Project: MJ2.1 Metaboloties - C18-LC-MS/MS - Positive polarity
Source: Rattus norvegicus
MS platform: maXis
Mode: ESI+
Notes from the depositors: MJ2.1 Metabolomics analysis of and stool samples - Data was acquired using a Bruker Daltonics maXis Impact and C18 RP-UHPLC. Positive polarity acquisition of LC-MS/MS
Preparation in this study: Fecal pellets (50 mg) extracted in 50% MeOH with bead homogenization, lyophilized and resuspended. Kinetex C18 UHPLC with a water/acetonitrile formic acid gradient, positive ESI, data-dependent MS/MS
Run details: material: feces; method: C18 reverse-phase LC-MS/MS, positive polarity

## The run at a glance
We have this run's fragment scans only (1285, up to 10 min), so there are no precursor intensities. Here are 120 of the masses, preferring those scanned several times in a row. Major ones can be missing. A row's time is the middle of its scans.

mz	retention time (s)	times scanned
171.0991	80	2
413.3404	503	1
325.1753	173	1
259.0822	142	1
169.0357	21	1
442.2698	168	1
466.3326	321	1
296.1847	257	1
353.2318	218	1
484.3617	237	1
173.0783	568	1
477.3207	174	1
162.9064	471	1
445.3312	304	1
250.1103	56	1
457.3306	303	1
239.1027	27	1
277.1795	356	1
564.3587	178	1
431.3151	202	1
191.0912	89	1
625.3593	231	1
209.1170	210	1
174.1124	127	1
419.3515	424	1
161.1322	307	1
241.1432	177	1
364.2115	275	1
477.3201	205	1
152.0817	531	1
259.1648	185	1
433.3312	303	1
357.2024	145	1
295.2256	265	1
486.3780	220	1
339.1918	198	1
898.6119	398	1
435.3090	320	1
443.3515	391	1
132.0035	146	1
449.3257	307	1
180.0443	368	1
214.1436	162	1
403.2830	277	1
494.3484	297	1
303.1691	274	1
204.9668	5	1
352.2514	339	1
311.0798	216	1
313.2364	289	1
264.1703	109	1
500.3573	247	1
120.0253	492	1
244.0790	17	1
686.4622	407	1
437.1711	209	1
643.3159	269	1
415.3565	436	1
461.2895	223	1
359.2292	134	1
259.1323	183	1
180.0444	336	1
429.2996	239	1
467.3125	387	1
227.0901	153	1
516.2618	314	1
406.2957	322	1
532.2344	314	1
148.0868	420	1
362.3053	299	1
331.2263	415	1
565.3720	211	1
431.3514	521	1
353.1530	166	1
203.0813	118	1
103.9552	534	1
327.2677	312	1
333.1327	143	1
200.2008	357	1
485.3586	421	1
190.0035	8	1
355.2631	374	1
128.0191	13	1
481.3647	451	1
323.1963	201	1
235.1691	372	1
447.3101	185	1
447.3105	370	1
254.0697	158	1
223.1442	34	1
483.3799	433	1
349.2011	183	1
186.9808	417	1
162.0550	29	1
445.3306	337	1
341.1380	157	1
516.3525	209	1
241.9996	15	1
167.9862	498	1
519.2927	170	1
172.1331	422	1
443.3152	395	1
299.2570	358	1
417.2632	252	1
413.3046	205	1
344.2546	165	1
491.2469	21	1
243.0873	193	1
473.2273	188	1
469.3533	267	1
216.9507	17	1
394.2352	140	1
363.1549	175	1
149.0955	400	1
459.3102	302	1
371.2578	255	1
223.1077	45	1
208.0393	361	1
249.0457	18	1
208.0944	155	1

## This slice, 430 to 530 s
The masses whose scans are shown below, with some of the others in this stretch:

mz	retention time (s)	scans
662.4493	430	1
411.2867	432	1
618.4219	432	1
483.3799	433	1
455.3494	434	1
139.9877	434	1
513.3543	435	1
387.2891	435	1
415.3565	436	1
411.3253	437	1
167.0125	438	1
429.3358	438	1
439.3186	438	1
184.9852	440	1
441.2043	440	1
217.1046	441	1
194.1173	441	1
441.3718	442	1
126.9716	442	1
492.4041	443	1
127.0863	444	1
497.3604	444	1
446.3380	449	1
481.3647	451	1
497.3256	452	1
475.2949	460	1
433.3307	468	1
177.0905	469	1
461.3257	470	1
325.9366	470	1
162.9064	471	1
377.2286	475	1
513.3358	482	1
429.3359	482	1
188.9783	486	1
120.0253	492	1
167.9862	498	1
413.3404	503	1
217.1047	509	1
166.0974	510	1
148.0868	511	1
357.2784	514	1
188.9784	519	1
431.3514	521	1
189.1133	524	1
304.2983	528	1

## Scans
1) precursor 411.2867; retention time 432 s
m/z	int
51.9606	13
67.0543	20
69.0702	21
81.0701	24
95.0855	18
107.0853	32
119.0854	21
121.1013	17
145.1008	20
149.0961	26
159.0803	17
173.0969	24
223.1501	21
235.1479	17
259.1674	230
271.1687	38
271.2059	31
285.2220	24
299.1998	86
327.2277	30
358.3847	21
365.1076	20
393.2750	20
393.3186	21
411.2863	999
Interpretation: Likely formula C25H40O3 ([M+Na]+, ion C25H40NaO3+).
Peaks: 67.0543 C5H7+ | 69.0702 C5H9+ | 81.0701 C6H9+ | 95.0855 C7H11+ | 107.0853 C8H11+ | 119.0854 C9H11+ | 121.1013 C9H13+ | 145.1008 C11H13+ | 149.0961 C10H13O+ | 159.0803 C11H11O+ | 173.0969 C12H13O+ | 259.1674 C15H24NaO2+ (C10H16O lost) | 271.1687 C18H23O2+ | 271.2059 C19H27O+ (C6H13NaO2 lost) | 285.2220 C20H29O+ (C5H11NaO2 lost) | 299.1998 C20H27O2+ | 393.2750 C25H38NaO2+ (H2O lost) | 411.2863 C25H40NaO3+ precursor

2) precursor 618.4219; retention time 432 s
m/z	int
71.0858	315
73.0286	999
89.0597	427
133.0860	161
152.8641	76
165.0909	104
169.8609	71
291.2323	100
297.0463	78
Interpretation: Likely formula C32H56O10 ([M+NH4]+, ion C32H60NO10+).
Chance of each structure for C32H56O10 [M+NH4]+: CCCCCCCCCc1ccc(OCCOCCOCCOCCOCCOCCOCCOCCOC=O)cc1 (in silico) (16%) | CCCCCCCCCc1ccc(OCCOCCOCCOCCOCCOCCOCCOCCC(=O)O)cc1 (12%) | CCCCCCCCCc1ccc(OCCOCCOCCOCCOCCOCCOCCOCC(=O)OC)cc1 (5%) | something else (67%)
Peaks: 71.0858 C5H11+ | 73.0286 C3H5O2+ | 89.0597 C4H9O2+ | 133.0860 C6H13O3+ | 165.0909 C10H13O2+ | 291.2323 C19H31O2+

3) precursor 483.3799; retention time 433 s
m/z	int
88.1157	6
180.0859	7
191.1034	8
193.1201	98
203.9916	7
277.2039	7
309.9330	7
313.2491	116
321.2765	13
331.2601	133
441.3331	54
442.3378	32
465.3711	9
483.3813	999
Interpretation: Tentative formulas, best first: C30H52NaO3+ 0.11. Neutral losses: C3H6 to 441.3331.

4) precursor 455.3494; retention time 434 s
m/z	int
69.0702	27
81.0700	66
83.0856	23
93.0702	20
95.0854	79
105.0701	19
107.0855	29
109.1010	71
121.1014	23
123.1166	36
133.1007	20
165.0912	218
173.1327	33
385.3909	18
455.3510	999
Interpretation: Likely formula C28H48O3 ([M+Na]+, ion C28H48NaO3+). Likely class: Steroids and steroid derivatives. Another ion of the same compound would help confirm this.
Peaks: 69.0702 C5H9+ | 81.0700 C6H9+ | 83.0856 C6H11+ | 93.0702 C7H9+ | 95.0854 C7H11+ | 105.0701 C8H9+ | 107.0855 C8H11+ | 109.1010 C8H13+ | 121.1014 C9H13+ | 123.1166 C9H15+ | 133.1007 C10H13+ | 165.0912 C10H13O2+ | 173.1327 C13H17+ | 455.3510 C28H48NaO3+ precursor

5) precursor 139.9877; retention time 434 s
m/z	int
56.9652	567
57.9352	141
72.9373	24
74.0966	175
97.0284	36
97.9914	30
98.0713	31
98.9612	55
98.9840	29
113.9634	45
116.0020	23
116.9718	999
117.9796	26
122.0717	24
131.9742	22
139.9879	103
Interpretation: Reads as inorganic or metal-containing ion.

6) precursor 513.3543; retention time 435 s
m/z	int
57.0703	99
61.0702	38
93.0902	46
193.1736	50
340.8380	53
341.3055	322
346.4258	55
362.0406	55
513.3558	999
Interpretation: Likely formula C30H50O5 ([M+Na]+, ion C30H50NaO5+).
Peaks: 57.0703 C4H9+ | 341.3055 C21H41O3+ (C9H9NaO2 lost) | 513.3558 C30H50NaO5+ precursor

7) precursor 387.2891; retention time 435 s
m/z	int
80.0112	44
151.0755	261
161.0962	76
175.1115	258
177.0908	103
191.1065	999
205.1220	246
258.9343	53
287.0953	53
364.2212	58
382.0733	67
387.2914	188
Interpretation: Best ion formula, uncertain: C25H39O3+.
Chance of each structure: 11'-Carboxy-gamma-chromanol, Cc1c(O)cc2c(c1C)OC(C)(CCCC(C)CCCC(C)CCC(=O)O)CC2 as [M+H-H2O]+ (25%) | CC(=O)C(C)CCCC(C)=CCCC1(C)CCc2c(C)c(O)c(C)c(C)c2O1 as [M+H]+ (6%) | something else (69%)
Peaks: 151.0755 C9H11O2+ | 161.0962 C11H13O+ | 175.1115 C12H15O+ | 177.0908 C11H13O2+ | 191.1065 C12H15O2+ (C13H24O lost) | 205.1220 C13H17O2+ (C12H22O lost) | 387.2914 C25H39O3+ precursor

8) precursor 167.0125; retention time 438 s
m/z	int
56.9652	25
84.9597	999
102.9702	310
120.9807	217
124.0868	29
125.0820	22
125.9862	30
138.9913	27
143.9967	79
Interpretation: Reads as inorganic or metal-containing ion.

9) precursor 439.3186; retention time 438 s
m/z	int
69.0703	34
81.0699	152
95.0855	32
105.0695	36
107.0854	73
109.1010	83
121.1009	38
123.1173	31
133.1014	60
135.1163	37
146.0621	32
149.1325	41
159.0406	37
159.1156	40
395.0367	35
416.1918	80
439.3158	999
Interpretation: Best ion formula, uncertain: C27H44NaO3+.
Chance of each structure for C27H44O3 [M+Na]+: Calcitriol, C=C1C(=CC=C2CCCC3(C)C2CCC3C(C)CCCC(C)(C)O)CC(O)CC1O (17%) | Secalciferol, C=C1CCC(O)CC1=CC=C1CCCC2(C)C1CCC2C(C)CCC(O)C(C)(C)O (16%) | C=C1C(O)CC(=CC=C2CCCC3(C)C2CCC3C(C)CCCC(C)(C)O)CC1O (7%) | Tacalcitol, C=C1C(=CC=C2CCCC3(C)C2CCC3C(C)CCC(O)C(C)C)CC(O)CC1O (4%) | CC(C)C(=O)CC(O)C(C)C1CCC2C3CC=C4CC(O)CCC4(C)C3CCC12C (4%) | something else (52%)
Peaks: 69.0703 C5H9+ | 81.0699 C6H9+ | 95.0855 C7H11+ | 105.0695 C8H9+ | 107.0854 C8H11+ | 109.1010 C8H13+ | 121.1009 C9H13+ | 123.1173 C9H15+ | 133.1014 C10H13+ | 135.1163 C10H15+ | 149.1325 C11H17+ | 439.3158 C27H44NaO3+ precursor

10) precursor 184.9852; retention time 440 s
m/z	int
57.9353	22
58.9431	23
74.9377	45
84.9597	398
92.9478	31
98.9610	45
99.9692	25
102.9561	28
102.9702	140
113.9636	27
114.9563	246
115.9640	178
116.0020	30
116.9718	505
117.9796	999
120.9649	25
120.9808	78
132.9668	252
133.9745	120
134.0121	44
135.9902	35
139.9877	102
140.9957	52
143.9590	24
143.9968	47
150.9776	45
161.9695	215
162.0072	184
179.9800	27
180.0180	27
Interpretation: Reads as inorganic or metal-containing ion.

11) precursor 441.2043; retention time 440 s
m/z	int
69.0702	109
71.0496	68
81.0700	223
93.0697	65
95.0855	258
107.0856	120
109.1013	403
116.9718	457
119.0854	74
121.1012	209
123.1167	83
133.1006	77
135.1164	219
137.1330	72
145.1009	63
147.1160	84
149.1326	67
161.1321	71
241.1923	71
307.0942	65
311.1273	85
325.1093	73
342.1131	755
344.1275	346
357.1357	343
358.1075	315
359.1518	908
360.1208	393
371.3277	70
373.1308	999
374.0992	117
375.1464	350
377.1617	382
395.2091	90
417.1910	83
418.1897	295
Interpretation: Low-mass fragments fit 161.1321 C12H17+, 149.1326 C11H17+, 147.1160 C11H15+, 145.1009 C11H13+, 137.1330 C10H17+, 135.1164 C10H15+, 133.1006 C10H13+, 123.1167 C9H15+, 121.1012 C9H13+, 119.0854 C9H11+, 109.1013 C8H13+, 107.0856 C8H11+, 95.0855 C7H11+, 93.0697 C7H9+, 81.0700 C6H9+, 71.0496 C4H7O+, 69.0702 C5H9+.

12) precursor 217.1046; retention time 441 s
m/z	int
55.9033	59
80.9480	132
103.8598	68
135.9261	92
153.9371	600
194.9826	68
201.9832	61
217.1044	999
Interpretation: Reads as inorganic or metal-containing ion.

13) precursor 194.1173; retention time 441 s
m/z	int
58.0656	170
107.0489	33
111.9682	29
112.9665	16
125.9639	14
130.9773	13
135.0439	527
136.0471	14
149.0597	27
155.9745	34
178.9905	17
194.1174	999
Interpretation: [M]+ of C11H16NO2; best candidate, uncertain: (4-carboxyphenyl)methyl-trimethylazanium, C[N+](C)(C)Cc1ccc(C(=O)O)cc1.
Chance of each structure for C11H16NO2 [M]+: (4-carboxyphenyl)methyl-trimethylazanium, C[N+](C)(C)Cc1ccc(C(=O)O)cc1 (57%) | (3-carboxyphenyl)methyl-trimethylazanium, C[N+](C)(C)Cc1cccc(C(=O)O)c1 (6%) | something else (37%)
Peaks: 58.0656 C3H8N+ (C8H8O2 lost) | 107.0489 C7H7O+ (C4H9NO lost) | 135.0439 C8H7O2+ (C3H9N lost) | 149.0597 C9H9O2+ (C2H7N lost) | 194.1174 C11H16NO2+ precursor

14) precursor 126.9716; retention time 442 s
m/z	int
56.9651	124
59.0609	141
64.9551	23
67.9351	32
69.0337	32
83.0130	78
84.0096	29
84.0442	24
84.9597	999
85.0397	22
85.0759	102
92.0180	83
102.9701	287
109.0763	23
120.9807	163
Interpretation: Reads as inorganic or metal-containing ion.

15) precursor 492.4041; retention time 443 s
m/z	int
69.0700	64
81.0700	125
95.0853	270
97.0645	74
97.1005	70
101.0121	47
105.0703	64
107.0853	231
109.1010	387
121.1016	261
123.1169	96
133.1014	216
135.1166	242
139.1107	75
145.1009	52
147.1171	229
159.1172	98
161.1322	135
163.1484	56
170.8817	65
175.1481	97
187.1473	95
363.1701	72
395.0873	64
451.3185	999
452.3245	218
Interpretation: Likely formula C30H50O4 ([M+NH4]+, ion C30H54NO4+).
Peaks: 69.0700 C5H9+ | 81.0700 C6H9+ | 95.0853 C7H11+ | 97.0645 C6H9O+ | 97.1005 C7H13+ | 105.0703 C8H9+ | 107.0853 C8H11+ | 109.1010 C8H13+ | 121.1016 C9H13+ | 123.1169 C9H15+ | 133.1014 C10H13+ | 135.1166 C10H15+ | 139.1107 C9H15O+ | 145.1009 C11H13+ | 147.1171 C11H15+ | 159.1172 C12H15+ | 161.1322 C12H17+ | 163.1484 C12H19+ | 175.1481 C13H19+ | 187.1473 C14H19+

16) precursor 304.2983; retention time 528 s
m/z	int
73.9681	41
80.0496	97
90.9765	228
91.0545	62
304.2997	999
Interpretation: Best ion formula, uncertain: C21H38N+. A better scan would help confirm this.

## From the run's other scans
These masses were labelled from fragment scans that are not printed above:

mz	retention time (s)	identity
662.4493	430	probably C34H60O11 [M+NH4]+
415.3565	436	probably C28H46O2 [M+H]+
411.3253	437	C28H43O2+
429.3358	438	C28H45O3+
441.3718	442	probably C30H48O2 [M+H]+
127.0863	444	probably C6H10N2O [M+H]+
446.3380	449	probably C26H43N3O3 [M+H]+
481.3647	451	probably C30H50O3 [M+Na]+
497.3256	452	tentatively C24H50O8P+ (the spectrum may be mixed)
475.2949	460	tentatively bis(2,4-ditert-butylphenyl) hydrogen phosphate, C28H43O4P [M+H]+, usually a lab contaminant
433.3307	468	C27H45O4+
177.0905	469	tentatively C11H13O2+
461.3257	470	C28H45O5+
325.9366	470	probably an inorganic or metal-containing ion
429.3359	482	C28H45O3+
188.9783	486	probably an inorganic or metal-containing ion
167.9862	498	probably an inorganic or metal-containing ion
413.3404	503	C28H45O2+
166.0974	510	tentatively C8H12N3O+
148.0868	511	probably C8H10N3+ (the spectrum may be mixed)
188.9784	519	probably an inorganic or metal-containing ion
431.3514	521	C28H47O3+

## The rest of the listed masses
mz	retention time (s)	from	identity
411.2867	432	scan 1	probably C25H40O3 [M+Na]+
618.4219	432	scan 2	probably C32H56O10 [M+NH4]+
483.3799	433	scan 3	no label
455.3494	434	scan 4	probably C28H48O3 [M+Na]+
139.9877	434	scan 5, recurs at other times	probably an inorganic or metal-containing ion (perhaps background, or a peak's tail)
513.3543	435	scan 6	probably C30H50O5 [M+Na]+
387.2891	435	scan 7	tentatively C25H39O3+
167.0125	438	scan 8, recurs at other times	probably an inorganic or metal-containing ion (perhaps background, or a peak's tail)
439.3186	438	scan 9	tentatively C27H44NaO3+
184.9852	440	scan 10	probably an inorganic or metal-containing ion
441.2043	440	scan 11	no label
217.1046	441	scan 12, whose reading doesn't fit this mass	no label
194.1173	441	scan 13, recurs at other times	tentatively (4-carboxyphenyl)methyl-trimethylazanium, C11H16NO2 [M]+, usually a lab contaminant (perhaps background, or a peak's tail)
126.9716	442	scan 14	probably an inorganic or metal-containing ion
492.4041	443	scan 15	probably C30H50O4 [M+NH4]+
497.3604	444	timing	probably [M+Na]+ of the molecule that gives 492.4041 (C30H50O4)
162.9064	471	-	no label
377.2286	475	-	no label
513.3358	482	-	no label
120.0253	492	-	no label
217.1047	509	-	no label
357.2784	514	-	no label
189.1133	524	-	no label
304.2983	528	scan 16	tentatively C21H38N+

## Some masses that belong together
- At 443 s, 2 masses probably come from one molecule, C30H50O4: 492.4041 [M+NH4]+ and 497.3604 [M+Na]+.